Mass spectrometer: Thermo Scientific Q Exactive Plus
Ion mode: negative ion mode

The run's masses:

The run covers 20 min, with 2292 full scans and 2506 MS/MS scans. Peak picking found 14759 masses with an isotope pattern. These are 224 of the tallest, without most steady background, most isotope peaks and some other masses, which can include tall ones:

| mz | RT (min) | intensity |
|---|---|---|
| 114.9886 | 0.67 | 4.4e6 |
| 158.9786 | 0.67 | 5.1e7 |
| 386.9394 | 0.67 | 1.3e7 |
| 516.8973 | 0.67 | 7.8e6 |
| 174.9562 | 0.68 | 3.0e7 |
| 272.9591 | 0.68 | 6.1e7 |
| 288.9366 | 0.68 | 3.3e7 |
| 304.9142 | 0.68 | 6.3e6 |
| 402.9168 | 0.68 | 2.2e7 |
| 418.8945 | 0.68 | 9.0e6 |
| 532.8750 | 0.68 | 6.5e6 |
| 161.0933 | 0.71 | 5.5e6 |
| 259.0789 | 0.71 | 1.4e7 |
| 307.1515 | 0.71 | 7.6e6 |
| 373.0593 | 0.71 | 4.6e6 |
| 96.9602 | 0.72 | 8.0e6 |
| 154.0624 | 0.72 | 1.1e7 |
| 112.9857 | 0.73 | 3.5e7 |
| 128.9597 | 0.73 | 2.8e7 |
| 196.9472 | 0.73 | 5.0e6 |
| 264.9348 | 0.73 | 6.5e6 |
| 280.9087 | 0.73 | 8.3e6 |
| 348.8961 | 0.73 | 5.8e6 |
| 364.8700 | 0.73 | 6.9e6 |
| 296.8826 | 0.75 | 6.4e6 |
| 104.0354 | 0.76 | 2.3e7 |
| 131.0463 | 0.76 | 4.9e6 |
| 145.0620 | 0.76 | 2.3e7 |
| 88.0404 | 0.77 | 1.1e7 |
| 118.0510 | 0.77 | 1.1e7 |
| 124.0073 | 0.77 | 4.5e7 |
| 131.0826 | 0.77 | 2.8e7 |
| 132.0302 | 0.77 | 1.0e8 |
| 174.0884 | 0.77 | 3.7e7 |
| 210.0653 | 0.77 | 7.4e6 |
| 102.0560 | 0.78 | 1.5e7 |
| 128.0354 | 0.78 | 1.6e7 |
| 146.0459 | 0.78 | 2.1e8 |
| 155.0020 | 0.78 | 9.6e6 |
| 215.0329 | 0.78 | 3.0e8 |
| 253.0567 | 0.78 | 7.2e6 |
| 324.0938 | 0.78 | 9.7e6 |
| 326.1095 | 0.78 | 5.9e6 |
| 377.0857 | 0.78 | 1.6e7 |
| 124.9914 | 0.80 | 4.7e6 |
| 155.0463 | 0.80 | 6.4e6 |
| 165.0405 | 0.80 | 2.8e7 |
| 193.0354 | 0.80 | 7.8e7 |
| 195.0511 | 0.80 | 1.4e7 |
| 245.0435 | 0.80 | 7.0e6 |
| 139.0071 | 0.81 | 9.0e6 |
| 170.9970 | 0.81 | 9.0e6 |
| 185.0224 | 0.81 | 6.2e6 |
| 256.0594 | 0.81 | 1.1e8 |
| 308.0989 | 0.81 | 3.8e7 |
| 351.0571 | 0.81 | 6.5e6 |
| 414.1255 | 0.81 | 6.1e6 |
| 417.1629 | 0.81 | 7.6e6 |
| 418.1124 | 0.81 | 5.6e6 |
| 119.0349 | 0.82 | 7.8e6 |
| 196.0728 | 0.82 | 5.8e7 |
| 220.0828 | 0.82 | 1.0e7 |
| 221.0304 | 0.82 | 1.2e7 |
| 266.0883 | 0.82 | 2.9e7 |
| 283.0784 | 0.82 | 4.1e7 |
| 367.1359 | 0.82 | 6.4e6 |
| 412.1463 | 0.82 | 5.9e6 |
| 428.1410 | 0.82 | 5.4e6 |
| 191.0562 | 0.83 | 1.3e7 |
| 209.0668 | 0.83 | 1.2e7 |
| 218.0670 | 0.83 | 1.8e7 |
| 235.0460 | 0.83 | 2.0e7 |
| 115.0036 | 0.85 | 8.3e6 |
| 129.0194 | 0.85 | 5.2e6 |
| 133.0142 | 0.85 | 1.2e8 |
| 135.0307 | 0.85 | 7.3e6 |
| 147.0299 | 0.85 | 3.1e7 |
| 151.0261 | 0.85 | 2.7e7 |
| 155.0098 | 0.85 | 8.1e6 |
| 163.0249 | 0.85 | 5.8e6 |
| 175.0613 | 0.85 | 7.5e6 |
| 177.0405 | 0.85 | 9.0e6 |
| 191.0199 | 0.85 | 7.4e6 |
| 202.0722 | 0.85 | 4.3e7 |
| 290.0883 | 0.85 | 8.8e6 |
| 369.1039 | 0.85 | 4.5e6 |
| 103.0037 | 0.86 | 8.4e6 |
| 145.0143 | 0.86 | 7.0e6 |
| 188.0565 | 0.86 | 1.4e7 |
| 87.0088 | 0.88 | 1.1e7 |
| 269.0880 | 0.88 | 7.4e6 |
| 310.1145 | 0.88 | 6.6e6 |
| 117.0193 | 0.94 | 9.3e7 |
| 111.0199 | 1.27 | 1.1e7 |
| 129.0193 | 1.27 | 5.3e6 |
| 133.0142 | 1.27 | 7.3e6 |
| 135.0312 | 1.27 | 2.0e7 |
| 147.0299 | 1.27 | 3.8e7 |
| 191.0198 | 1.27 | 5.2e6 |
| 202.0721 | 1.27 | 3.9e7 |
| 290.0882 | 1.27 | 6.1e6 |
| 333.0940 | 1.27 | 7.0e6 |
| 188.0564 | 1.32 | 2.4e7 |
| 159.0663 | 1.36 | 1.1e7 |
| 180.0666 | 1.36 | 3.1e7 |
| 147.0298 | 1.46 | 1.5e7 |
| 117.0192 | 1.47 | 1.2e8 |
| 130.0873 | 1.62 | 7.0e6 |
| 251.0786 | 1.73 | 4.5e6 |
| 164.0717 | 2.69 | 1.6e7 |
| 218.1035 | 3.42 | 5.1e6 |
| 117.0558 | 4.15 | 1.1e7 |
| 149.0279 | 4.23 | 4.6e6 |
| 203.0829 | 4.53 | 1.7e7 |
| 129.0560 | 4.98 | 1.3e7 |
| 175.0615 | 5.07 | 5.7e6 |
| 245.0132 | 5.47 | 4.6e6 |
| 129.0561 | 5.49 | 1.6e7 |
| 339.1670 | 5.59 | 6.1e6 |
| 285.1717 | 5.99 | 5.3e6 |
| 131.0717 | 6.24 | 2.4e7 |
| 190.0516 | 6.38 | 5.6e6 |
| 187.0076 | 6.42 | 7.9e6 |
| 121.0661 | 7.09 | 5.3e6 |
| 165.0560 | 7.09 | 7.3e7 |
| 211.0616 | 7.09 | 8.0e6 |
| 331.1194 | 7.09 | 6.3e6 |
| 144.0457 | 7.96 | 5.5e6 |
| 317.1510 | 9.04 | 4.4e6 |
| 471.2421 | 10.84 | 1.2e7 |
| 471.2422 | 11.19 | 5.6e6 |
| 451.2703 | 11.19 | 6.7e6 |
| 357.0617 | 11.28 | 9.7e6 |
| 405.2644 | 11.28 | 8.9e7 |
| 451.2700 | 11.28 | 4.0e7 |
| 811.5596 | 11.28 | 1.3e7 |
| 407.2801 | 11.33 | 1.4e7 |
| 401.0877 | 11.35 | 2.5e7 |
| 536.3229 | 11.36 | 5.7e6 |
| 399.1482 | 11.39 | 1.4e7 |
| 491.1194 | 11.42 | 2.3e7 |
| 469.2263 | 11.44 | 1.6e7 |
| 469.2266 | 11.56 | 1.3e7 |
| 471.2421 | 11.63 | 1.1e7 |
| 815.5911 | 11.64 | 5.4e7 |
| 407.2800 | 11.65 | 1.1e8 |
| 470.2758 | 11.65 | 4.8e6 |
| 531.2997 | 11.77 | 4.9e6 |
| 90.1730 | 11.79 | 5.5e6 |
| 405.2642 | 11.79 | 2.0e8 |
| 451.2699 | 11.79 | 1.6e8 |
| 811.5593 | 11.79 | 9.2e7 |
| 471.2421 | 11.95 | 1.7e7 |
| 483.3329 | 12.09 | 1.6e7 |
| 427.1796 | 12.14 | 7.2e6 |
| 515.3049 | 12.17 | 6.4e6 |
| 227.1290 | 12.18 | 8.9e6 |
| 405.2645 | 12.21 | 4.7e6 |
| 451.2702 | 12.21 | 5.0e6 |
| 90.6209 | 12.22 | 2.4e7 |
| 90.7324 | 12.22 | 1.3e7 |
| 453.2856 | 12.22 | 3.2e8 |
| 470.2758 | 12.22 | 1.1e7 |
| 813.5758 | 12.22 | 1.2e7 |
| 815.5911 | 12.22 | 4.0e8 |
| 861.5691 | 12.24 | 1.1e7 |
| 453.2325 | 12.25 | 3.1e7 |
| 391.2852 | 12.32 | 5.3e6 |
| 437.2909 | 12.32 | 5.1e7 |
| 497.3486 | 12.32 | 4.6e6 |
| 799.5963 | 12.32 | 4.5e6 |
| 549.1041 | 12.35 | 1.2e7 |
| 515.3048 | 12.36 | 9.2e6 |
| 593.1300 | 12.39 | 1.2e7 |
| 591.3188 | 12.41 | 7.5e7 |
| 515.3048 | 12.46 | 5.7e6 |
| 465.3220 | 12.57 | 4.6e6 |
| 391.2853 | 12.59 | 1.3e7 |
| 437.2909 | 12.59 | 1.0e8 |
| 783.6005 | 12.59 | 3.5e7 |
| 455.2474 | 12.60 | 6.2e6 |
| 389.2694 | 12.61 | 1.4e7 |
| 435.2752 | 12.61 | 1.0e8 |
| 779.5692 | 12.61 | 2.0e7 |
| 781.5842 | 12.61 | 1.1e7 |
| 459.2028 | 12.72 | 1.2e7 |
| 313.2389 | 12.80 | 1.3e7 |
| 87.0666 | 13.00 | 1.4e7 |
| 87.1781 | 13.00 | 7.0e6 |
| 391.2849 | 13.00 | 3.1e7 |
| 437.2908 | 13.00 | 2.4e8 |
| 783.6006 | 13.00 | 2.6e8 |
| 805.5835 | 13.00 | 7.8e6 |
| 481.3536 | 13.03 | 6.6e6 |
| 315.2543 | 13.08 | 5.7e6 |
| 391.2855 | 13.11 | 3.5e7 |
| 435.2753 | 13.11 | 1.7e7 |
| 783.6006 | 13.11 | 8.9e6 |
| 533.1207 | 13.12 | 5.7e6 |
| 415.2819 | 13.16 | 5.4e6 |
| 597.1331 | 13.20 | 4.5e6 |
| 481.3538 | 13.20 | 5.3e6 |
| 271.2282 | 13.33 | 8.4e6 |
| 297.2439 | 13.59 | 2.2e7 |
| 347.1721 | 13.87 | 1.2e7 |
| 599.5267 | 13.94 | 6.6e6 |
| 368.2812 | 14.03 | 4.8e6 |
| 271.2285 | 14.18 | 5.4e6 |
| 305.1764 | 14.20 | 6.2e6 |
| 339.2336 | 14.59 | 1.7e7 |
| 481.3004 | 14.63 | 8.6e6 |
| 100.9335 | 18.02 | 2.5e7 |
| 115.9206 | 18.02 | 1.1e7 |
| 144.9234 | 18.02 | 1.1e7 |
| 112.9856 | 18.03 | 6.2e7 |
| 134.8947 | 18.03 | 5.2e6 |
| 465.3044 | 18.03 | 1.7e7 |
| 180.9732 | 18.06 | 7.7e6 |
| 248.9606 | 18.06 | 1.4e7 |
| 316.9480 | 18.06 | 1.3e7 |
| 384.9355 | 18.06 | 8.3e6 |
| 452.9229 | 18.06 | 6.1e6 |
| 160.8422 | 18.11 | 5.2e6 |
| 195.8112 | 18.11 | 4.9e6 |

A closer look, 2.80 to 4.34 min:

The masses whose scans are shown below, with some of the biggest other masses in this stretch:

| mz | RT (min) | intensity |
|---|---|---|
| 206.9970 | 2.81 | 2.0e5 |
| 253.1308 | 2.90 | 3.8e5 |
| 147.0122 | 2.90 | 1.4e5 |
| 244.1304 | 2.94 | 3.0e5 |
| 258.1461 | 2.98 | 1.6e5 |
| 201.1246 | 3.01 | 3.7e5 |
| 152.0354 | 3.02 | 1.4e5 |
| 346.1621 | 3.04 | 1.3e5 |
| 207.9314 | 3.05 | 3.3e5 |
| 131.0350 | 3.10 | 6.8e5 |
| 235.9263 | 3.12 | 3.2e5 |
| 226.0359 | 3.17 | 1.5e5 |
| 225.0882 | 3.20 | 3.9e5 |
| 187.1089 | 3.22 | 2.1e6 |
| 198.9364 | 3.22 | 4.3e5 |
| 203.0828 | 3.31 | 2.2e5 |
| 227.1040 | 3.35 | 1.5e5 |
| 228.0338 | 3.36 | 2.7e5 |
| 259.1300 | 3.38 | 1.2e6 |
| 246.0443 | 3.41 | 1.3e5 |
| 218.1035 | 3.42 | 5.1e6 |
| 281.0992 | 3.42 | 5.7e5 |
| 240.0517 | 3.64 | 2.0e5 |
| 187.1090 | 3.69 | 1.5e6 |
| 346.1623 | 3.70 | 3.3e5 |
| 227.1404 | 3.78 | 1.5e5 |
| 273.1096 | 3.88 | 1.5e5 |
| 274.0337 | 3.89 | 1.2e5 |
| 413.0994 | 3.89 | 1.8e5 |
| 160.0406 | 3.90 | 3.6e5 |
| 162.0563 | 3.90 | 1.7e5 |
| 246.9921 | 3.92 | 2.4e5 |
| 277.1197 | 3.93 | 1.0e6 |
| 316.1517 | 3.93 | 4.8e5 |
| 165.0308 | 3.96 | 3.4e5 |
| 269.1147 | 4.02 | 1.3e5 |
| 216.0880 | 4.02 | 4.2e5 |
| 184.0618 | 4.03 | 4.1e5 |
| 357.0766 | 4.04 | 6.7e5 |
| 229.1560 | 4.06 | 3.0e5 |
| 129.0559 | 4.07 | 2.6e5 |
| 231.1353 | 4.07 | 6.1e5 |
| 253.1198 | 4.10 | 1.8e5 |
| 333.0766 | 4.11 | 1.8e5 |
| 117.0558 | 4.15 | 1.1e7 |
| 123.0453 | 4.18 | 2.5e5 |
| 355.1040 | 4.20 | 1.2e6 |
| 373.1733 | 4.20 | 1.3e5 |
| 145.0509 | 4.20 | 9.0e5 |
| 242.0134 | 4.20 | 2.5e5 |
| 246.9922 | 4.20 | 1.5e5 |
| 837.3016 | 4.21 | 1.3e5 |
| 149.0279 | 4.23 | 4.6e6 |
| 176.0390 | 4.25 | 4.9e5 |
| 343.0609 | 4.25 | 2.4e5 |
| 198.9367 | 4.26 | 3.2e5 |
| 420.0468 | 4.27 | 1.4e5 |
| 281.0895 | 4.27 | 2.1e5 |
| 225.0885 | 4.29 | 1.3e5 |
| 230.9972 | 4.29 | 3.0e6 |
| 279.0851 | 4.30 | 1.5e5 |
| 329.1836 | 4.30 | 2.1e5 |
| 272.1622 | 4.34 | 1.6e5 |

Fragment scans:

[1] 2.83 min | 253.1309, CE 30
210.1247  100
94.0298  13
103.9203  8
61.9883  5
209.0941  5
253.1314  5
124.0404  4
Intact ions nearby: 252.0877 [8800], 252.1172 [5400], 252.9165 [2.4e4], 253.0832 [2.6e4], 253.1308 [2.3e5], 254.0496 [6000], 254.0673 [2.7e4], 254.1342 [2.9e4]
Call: Ion C11H17N4O3-, likely [M-H]- of C11H18N4O3; structure open. Confidence 0.94.
Annotated peaks:
- 253.1314 = precursor
- 210.1247 = C10H16N3O2- (loss of HNCO)
- 209.0941 = C10H13N2O3- (loss of CH4N2)
- 124.0404 = C6H6NO2-
- 94.0298 = C5H4NO-
Candidates for C11H18N4O3 [M-H]-, with the chance of each:
- NC(=O)CN1CCC(NC(=O)C2CCCN2)C1=O (7%)
- NC(=O)NCCCC1NC(=O)C2CCCN2C1=O (in silico) (3%)
- not listed (90%)

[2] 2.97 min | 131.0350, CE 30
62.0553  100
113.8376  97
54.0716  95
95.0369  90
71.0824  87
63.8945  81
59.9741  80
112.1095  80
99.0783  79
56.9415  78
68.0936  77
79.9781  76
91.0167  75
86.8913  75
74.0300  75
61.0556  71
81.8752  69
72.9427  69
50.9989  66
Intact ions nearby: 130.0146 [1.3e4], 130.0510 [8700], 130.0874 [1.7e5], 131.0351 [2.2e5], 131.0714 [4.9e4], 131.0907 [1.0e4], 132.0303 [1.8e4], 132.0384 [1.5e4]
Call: Ion formula C5H7O4-; adduct and structure open. Some main peaks are unassigned, so the spectrum may be mixed.

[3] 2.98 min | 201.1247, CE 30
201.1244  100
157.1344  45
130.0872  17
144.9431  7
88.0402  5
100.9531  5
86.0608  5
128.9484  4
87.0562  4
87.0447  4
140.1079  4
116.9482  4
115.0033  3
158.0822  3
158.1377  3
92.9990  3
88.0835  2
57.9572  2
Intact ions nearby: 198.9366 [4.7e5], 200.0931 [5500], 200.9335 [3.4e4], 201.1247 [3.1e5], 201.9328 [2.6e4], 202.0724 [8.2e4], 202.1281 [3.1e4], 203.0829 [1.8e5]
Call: Ion C9H17N2O3-, likely [M-H]- of C9H18N2O3; structure open. Confidence 0.99. Class: Carboxylic acids and derivatives.
Annotated peaks:
- 201.1244 = precursor
- 158.0822 = C7H12NO3- (loss of C2H5N)
- 157.1344 = C8H17N2O- (loss of CO2)
- 140.1079 = C8H14NO- (loss of CH3NO2)
- 130.0872 = C6H12NO2- (loss of C3H5NO)
- 88.0402 = C3H6NO2-
- 87.0562 = C3H7N2O-
- 87.0447 = C4H7O2-
- 86.0608 = C4H8NO-
Candidates for C9H18N2O3 [M-H]-, with the chance of each:
- Ala-Ile, CCC(C)C(NC(=O)C(C)N)C(=O)O (16%)
- Ala-Leu, CC(C)CC(NC(=O)C(C)N)C(=O)O (13%)
- not listed (71%)

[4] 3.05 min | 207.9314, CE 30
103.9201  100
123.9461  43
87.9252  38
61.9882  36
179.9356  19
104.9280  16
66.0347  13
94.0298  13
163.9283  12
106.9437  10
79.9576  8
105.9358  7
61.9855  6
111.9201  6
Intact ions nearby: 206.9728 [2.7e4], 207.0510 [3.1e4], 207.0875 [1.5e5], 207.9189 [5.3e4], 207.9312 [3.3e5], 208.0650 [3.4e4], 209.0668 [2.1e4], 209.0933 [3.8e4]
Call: Reads as inorganic or metal-containing ion. Confidence 0.80.

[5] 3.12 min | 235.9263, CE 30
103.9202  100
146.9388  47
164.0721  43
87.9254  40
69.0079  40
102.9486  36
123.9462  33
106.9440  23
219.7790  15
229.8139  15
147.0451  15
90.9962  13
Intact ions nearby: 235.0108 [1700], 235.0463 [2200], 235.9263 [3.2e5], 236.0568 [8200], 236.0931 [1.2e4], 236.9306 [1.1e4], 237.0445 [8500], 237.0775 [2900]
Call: Reads as inorganic or metal-containing ion. Confidence 0.80.

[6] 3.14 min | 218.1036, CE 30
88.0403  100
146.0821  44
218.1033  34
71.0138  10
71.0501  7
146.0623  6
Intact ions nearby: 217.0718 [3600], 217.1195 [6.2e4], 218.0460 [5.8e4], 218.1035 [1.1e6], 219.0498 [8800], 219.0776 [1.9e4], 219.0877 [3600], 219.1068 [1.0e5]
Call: [M-H]-, C9H17NO5, CC(C)(CO)C(O)C(=O)NCCC(=O)O, pantothenic acid [level 2] A positional isomer or stereoisomer could give the same spectrum. Compound class: Organic oxygen compounds > Organooxygen compounds.
Annotated peaks:
- 218.1033 = precursor
- 146.0821 = C6H12NO3- (loss of C3H4O2)
- 88.0403 = C3H6NO2-
- 71.0501 = C4H7O-
- 71.0138 = C3H3O2-

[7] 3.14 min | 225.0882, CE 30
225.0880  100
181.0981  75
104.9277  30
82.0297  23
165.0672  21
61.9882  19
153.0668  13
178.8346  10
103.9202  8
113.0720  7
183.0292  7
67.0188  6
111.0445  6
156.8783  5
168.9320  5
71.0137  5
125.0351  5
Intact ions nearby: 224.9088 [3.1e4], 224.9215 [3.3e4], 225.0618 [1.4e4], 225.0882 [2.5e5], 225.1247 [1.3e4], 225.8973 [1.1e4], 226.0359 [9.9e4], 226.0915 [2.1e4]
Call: Ion formula C10H13N2O4-; adduct and structure open. Confidence 1.00. Class: Carboxylic acids and derivatives.
Annotated peaks:
- 225.0880 = precursor
- 181.0981 = C9H13N2O2- (loss of CO2)
- 165.0672 = C8H9N2O2- (loss of C2H4O2)
- 153.0668 = C7H9N2O2- (loss of C3H4O2)
- 125.0351 = C5H5N2O2-
- 113.0720 = C5H9N2O-
- 111.0445 = C6H7O2-
- 82.0297 = C4H4NO-
- 71.0137 = C3H3O2-
- 67.0188 = C4H3O-

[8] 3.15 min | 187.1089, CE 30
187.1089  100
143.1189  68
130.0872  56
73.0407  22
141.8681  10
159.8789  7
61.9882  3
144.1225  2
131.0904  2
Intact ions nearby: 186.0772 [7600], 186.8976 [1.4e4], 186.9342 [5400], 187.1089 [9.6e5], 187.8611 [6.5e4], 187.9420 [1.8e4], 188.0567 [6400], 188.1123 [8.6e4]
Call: Neutral formula C8H16N2O3 ([M-H]-); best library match Gly-Leu, SMILES CC(C)CC(NC(=O)CN)C(=O)O. Could also be Gly-Ile (CCC(C)C(NC(=O)CN)C(=O)O). Compound class: Carboxylic acids and derivatives.
Annotated peaks:
- 187.1089 = precursor
- 143.1189 = C7H15N2O- (loss of CO2)
- 130.0872 = C6H12NO2- (loss of C2H3NO)
- 73.0407 = C2H5N2O-

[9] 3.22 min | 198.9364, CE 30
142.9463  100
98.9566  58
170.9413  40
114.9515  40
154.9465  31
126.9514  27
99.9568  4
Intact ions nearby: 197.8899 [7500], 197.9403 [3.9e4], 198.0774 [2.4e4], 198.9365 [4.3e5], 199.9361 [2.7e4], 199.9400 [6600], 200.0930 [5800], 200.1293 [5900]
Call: Reads as inorganic or metal-containing ion. Confidence 0.80.

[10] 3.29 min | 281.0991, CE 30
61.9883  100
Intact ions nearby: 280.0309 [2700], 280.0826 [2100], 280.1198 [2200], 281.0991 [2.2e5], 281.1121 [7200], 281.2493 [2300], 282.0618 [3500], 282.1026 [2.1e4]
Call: Comes out with scan 6, and together they fit one molecule, C9H17NO5, as [M-H]- there and [M+NO3]- here. That would make the ion C9H17N2O8-.

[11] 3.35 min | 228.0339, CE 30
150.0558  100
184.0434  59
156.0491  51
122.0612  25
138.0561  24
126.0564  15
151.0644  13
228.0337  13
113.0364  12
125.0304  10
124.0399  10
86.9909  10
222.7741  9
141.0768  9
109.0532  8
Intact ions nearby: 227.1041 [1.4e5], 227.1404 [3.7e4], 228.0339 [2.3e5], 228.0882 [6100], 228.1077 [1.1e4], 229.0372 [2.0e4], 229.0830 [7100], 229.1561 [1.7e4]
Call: Ion C9H10NO4S-, likely [M-H]- of C9H11NO4S; structure open. Confidence 0.97.
Annotated peaks:
- 228.0337 = precursor
- 184.0434 = C8H10NO2S- (loss of CO2)
- 156.0491 = C7H10NOS- (loss of C2O3)
- 151.0644 = C8H9NO2-•
- 150.0558 = C8H8NO2- (loss of CH2O2S)
- 138.0561 = C7H8NO2- (loss of C2H2O2S)
- 126.0564 = C6H8NO2-
- 125.0304 = C6H7NS-•
- 124.0399 = C6H6NO2-
- 122.0612 = C7H8NO-
- 86.9909 = C3H3OS-
Candidates for C9H11NO4S [M-H]-, with the chance of each:
- CC1=C(O)C(=O)C2(C)SCC(C(=O)O)N12 (8%)
- CC1(C)SC2C(C=O)C(=O)N2C1C(=O)O (in silico) (4%)
- not listed (88%)

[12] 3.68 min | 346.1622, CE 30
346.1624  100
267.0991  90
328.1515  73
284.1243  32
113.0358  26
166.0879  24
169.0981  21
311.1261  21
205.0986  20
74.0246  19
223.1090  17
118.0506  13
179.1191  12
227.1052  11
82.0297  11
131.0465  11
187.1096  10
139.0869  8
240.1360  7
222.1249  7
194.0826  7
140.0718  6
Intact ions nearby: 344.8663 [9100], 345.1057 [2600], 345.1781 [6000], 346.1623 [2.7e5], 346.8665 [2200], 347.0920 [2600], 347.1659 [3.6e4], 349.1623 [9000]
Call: Ion C14H24N3O7-, likely [M-H]- of C14H25N3O7; structure open. Confidence 0.98. Class: Polypeptides.
Annotated peaks:
- 346.1624 = precursor
- 328.1515 = C14H22N3O6- (loss of H2O)
- 311.1261 = C14H19N2O6- (loss of H2O + NH3)
- 284.1243 = C12H18N3O5- (loss of C2H6O2)
- 267.0991 = C12H15N2O5-
- 240.1360 = C11H18N3O3-
- 227.1052 = C13H13N3O-•
- 223.1090 = C11H15N2O3-
- 222.1249 = C11H16N3O2-
- 205.0986 = C11H13N2O2-
- 194.0826 = C10H12NO3-
- 187.1096 = C8H15N2O3-
- 179.1191 = C10H15N2O-
- 169.0981 = C8H13N2O2-
- 166.0879 = C9H12NO2-
- 140.0718 = C7H10NO2-
- 139.0869 = C7H11N2O-
- 131.0465 = C4H7N2O3-
- 118.0506 = C4H8NO3-
- 113.0358 = C4H5N2O2-
- 82.0297 = C4H4NO-
- 74.0246 = C2H4NO2-
Candidates for C14H25N3O7 [M-H]-, with the chance of each:
- Asp-Ile-Thr, CCC(C)C(NC(=O)C(N)CC(=O)O)C(=O)NC(C(=O)O)C(C)O (16%)
- Asp-Leu-Thr, CC(C)CC(NC(=O)C(N)CC(=O)O)C(=O)NC(C(=O)O)C(C)O (16%)
- not listed (68%)

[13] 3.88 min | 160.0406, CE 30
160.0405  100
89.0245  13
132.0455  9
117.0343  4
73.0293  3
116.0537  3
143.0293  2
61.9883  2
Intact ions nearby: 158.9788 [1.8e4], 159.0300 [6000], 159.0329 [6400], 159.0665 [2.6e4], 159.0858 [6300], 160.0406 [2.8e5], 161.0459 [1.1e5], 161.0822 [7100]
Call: Mass differences fit CO to 132.0455, HNCO to 117.0343.

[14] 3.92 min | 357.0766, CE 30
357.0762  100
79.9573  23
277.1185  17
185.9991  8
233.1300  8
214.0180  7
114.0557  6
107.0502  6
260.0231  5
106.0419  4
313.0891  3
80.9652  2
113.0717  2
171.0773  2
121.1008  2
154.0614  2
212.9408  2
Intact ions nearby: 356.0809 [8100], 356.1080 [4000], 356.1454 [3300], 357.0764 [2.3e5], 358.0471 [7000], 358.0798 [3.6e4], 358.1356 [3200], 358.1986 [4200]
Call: Ion C14H17N2O7S-, likely [M-H]- of C14H18N2O7S; structure open. Confidence 0.99. Class: Carboxylic acids and derivatives.
Annotated peaks:
- 357.0762 = precursor
- 277.1185 = C14H17N2O4- (loss of SO3)
- 260.0231 = C9H10NO6S- (loss of C5H7NO)
- 233.1300 = C13H17N2O2-
- 214.0180 = C8H8NO4S-
- 185.9991 = C7H6O4S-•
- 171.0773 = C7H11N2O3-
- 114.0557 = C5H8NO2-
- 113.0717 = C5H9N2O-
- 107.0502 = C7H7O-
- 106.0419 = C7H6O-•
- 80.9652 = HO3S-
Candidates for C14H18N2O7S [M-H]-, with the chance of each:
- NC(Cc1ccc(OS(=O)(=O)O)cc1)C(=O)N1CCCC1C(=O)O (in silico) (19%)
- not listed (81%)

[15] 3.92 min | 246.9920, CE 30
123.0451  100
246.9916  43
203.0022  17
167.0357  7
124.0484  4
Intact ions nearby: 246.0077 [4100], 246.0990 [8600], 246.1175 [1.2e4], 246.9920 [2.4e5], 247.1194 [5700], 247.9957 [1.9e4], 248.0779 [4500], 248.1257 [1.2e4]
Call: Ion C8H7O7S-, likely [M-H]- of C8H8O7S; structure open. Confidence 1.00. Class: Organic sulfuric acids and derivatives.
Annotated peaks:
- 246.9916 = precursor
- 203.0022 = C7H7O5S- (loss of CO2)
- 167.0357 = C8H7O4- (loss of SO3)
- 123.0451 = C7H7O2-
Candidates for C8H8O7S [M-H]-, with the chance of each:
- 2-[4-hydroxy-3-(sulfooxy)phenyl]acetic acid, O=C(O)Cc1ccc(O)c(OS(=O)(=O)O)c1 (13%)
- Sulfonyloxydihydroxyphenylacetic acid, O=C(O)Cc1ccc(OS(=O)(=O)O)c(O)c1 (9%)
- not listed (78%)

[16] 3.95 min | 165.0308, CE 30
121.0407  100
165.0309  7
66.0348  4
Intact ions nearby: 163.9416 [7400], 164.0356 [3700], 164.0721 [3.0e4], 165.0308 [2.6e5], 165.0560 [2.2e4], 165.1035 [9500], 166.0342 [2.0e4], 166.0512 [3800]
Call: Ion C7H5N2O3-, likely [M-H]- of C7H6N2O3; structure open. Confidence 0.99.
Annotated peaks:
- 165.0309 = precursor
- 121.0407 = C6H5N2O- (loss of CO2)
- 66.0348 = C4H4N- (loss of C3HNO3)

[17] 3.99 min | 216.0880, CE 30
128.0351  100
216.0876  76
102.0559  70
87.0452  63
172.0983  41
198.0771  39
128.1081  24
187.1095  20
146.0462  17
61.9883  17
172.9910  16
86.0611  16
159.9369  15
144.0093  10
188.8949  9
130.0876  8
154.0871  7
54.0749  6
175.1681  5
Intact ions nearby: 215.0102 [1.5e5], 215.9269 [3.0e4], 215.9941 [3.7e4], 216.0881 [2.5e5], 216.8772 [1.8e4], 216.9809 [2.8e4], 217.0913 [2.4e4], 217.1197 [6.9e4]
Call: Ion formula C9H14NO5-; adduct and structure open. Confidence 1.00. Class: Carboxylic acids and derivatives.
Annotated peaks:
- 216.0876 = precursor
- 198.0771 = C9H12NO4- (loss of H2O)
- 172.0983 = C8H14NO3- (loss of CO2)
- 154.0871 = C8H12NO2- (loss of CH2O3)
- 146.0462 = C5H8NO4- (loss of C4H6O)
- 130.0876 = C6H12NO2- (loss of C3H2O3)
- 128.1081 = C7H14NO- (loss of C2O4)
- 128.0351 = C5H6NO3- (loss of C4H8O2)
- 102.0559 = C4H8NO2-
- 87.0452 = C4H7O2-
- 86.0611 = C4H8NO-

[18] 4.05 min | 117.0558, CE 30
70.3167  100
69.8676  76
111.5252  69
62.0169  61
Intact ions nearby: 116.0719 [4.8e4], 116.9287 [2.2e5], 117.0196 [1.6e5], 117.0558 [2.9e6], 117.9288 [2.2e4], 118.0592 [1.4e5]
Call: Ion formula C5H9O3-; adduct and structure open. A better scan would help confirm this. Some main peaks are unassigned, so the spectrum may be mixed.

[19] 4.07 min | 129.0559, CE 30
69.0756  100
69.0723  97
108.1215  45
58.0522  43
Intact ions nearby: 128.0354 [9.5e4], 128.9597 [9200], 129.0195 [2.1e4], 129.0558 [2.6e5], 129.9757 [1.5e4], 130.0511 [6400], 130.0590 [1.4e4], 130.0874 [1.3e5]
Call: Ion formula C6H9O3-; adduct and structure open. Some main peaks are unassigned, so the spectrum may be mixed.

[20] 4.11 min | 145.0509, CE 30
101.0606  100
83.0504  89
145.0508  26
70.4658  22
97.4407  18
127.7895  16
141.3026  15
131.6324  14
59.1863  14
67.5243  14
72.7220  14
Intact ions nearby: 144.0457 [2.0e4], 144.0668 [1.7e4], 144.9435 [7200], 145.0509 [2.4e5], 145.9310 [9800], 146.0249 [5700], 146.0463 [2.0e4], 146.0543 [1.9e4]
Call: Ion formula C6H9O4-; adduct and structure open. Confidence 1.00. Class: Fatty Acyls.
Annotated peaks:
- 145.0508 = precursor
- 101.0606 = C5H9O2- (loss of CO2)
- 83.0504 = C5H7O- (loss of CH2O3)

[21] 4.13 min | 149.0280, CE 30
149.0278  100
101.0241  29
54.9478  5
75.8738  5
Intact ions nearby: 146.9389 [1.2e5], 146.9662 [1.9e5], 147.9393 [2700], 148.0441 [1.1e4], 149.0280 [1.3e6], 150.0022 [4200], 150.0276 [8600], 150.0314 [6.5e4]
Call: Ion C5H9O3S-, likely [M-H]- of C5H10O3S; structure open. Confidence 0.86.
Annotated peaks:
- 149.0278 = precursor
- 101.0241 = C4H5O3- (loss of CH4S)
Candidates for C5H10O3S [M-H]-, with the chance of each:
- 2-hydroxy-4-(methylthio)butanoate, CSCCC(O)C(=O)O (41%)
- 1,1-dihydroxy-4-methylsulfanylbutan-2-one, CSCCC(=O)C(O)O (3%)
- not listed (56%)

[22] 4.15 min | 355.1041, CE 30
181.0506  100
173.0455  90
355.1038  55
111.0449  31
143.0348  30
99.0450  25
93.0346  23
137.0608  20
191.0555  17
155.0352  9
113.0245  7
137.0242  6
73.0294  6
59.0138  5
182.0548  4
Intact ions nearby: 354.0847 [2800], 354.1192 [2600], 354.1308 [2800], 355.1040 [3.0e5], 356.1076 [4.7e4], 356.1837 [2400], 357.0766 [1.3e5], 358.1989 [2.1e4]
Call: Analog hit: 4-P-Coumaroylquinic acid | O=C(C=Cc1ccc(O)cc1)OC1C(O)CC(O)(C(=O)O)CC1O | [M-H]- | delta +18.0106 | +H2O. (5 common, 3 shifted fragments) That gives C16H19O9-. The scaffold is a hypothesis.
Annotated peaks:
- 355.1038 = precursor
- 191.0555 = C7H11O6-
- 181.0506 = C9H9O4-
- 173.0455 = C7H9O5-
- 155.0352 = C7H7O4-
- 137.0608 = C8H9O2-
- 137.0242 = C7H5O3-
- 111.0449 = C6H7O2-
- 99.0450 = C5H7O2-
- 93.0346 = C6H5O-
- 59.0138 = C2H3O2-

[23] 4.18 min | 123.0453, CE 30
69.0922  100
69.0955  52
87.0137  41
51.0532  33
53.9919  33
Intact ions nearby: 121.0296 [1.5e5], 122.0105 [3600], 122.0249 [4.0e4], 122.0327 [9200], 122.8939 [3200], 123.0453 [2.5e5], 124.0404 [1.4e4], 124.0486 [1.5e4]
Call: Ion formula C7H7O2-; adduct and structure open. Some main peaks are unassigned, so the spectrum may be mixed.

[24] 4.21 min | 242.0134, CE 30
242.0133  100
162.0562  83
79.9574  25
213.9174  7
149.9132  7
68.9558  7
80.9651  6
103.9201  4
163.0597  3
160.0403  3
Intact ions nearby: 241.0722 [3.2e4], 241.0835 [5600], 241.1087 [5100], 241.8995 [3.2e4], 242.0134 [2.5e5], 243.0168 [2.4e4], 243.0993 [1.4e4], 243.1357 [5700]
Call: Ion C9H8NO5S-, likely [M-H]- of C9H9NO5S; structure open. Confidence 0.95. Class: Organic sulfuric acids and derivatives.
Annotated peaks:
- 242.0133 = precursor
- 162.0562 = C9H8NO2- (loss of SO3)
- 80.9651 = HO3S-
Candidates for C9H9NO5S [M-H]-, with the chance of each:
- (6-methoxy-1H-indol-5-yl) hydrogen sulfate, COc1cc2[nH]ccc2cc1OS(=O)(=O)O (19%)
- Cn1ccc2cc(OS(=O)(=O)O)c(O)cc21 (in silico) (7%)
- not listed (74%)

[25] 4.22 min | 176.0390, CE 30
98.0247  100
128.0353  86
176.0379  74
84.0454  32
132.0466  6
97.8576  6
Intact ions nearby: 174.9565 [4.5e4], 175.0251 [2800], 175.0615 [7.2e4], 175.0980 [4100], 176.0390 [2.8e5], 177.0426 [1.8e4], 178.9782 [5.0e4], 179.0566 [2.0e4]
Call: Likely N-formyl-l-methionine, CSCCC(NC=O)C(=O)O (C6H11NO3S, [M-H]-). Confidence 0.74. Class: Carboxylic acids and derivatives.
Annotated peaks:
- 176.0379 = precursor
- 128.0353 = C5H6NO3- (loss of CH4S)
- 98.0247 = C4H4NO2- (loss of C2H6OS)
- 84.0454 = C4H6NO- (loss of C2H4O2S)
Candidates for C6H11NO3S [M-H]-, with the chance of each:
- N-formyl-l-methionine, CSCCC(NC=O)C(=O)O (74%)
- not listed (26%)

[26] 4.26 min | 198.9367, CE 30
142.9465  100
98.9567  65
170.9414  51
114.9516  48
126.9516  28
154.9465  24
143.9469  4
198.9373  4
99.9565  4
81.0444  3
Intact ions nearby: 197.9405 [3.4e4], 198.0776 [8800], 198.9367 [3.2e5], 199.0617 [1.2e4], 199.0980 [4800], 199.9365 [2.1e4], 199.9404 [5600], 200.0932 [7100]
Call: Reads as inorganic or metal-containing ion. Confidence 0.80.

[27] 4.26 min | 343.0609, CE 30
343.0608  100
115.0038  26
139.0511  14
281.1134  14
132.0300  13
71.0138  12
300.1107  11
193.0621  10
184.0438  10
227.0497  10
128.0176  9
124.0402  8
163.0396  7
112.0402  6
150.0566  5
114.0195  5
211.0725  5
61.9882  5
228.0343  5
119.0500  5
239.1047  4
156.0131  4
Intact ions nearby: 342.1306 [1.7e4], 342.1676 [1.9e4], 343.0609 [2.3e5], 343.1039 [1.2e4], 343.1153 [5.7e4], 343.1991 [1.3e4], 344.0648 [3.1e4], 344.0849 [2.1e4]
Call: Tentative composition C13H15N2O7S-. Confidence 0.51.
Annotated peaks:
- 343.0608 = precursor
- 239.1047 = C11H15N2O4-
- 228.0343 = C9H10NO4S-
- 227.0497 = C9H11N2O3S-
- 211.0725 = C9H11N2O4-
- 193.0621 = C9H9N2O3-
- 184.0438 = C8H10NO2S-
- 163.0396 = C9H7O3-
- 156.0131 = C6H6NO2S-
- 150.0566 = C8H8NO2-
- 139.0511 = C6H7N2O2-
- 132.0300 = C4H6NO4-
- 128.0176 = C5H6NOS-
- 124.0402 = C6H6NO2-
- 119.0500 = C8H7O-
- 115.0038 = C4H3O4-
- 114.0195 = C4H4NO3-
- 112.0402 = C5H6NO2-
- 71.0138 = C3H3O2-

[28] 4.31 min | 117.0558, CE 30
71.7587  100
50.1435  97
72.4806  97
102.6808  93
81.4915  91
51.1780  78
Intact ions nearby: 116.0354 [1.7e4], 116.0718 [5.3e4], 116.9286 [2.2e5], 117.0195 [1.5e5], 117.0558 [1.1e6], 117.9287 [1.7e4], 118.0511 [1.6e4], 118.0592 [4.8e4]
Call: Ion formula C5H9O3-; adduct and structure open. A better scan would help confirm this. Some main peaks are unassigned, so the spectrum may be mixed.

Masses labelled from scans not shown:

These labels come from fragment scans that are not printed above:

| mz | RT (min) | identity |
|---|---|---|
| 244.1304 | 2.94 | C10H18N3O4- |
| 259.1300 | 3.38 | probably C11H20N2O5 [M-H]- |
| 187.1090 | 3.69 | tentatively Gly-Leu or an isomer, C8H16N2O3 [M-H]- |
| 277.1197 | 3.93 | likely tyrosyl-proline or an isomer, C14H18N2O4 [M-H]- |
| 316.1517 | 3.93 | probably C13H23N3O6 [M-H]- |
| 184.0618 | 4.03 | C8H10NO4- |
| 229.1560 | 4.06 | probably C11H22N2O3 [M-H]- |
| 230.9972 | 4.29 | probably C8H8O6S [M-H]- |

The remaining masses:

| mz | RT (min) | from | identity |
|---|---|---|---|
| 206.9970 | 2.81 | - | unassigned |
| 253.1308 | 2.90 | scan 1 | probably C11H18N4O3 [M-H]- |
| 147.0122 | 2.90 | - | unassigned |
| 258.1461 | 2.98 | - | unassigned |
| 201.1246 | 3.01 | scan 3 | probably C9H18N2O3 [M-H]- |
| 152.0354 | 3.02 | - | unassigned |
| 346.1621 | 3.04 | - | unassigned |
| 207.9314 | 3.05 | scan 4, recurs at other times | probably an inorganic or metal-containing ion (perhaps background, or a peak's tail) |
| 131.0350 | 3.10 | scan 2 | probably C5H7O4- (the spectrum may be mixed) |
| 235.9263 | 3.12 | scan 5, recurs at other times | probably an inorganic or metal-containing ion (perhaps background, or a peak's tail) |
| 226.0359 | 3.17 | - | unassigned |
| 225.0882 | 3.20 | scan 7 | C10H13N2O4- |
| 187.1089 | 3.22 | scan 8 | putatively Gly-Leu or an isomer, C8H16N2O3 [M-H]- |
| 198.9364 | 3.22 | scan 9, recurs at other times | probably an inorganic or metal-containing ion (perhaps background, or a peak's tail) |
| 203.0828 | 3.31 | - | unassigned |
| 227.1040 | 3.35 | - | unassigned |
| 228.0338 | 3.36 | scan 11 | probably C9H11NO4S [M-H]- |
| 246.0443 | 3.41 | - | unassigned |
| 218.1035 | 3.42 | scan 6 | putatively pantothenic acid, C9H17NO5 [M-H]- |
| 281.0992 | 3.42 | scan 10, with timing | probably [M+NO3]- of the molecule that gives 218.1035 (putatively pantothenic acid) |
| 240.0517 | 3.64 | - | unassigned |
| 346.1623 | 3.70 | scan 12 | probably C14H25N3O7 [M-H]- |
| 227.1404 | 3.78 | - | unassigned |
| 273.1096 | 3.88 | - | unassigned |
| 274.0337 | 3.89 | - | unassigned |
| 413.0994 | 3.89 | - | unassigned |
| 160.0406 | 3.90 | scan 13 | unassigned |
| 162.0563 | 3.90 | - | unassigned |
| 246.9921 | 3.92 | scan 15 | probably C8H8O7S [M-H]- |
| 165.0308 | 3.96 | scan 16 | probably C7H6N2O3 [M-H]- |
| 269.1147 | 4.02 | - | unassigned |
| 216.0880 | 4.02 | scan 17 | C9H14NO5- |
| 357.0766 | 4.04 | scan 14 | probably C14H18N2O7S [M-H]- |
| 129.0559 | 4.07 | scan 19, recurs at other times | probably C6H9O3- (the spectrum may be mixed) (perhaps background, or a peak's tail) |
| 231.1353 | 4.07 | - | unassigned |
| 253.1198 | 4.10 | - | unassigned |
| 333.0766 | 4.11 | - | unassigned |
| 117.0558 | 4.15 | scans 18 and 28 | probably C5H9O3- (the spectrum may be mixed) |
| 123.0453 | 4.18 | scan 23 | probably C7H7O2- (the spectrum may be mixed) |
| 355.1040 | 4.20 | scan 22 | C16H19O9- |
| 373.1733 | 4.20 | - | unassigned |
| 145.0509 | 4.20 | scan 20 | C6H9O4- |
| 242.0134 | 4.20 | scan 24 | probably C9H9NO5S [M-H]- |
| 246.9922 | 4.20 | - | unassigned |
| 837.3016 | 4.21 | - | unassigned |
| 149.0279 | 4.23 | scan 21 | probably C5H10O3S [M-H]- |
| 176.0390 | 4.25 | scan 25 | likely N-formyl-l-methionine, C6H11NO3S [M-H]- |
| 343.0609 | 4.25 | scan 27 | tentatively C13H15N2O7S- |
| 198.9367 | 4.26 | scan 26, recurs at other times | probably an inorganic or metal-containing ion (perhaps background, or a peak's tail) |
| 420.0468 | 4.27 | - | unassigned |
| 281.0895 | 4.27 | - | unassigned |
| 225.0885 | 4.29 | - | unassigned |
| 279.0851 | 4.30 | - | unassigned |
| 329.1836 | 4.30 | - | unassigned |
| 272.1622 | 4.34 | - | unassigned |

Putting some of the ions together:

- At 3.42 min, 2 masses probably come from one molecule, putatively pantothenic acid (C9H17NO5): 218.1035 [M-H]- and 281.0992 [M+NO3]-.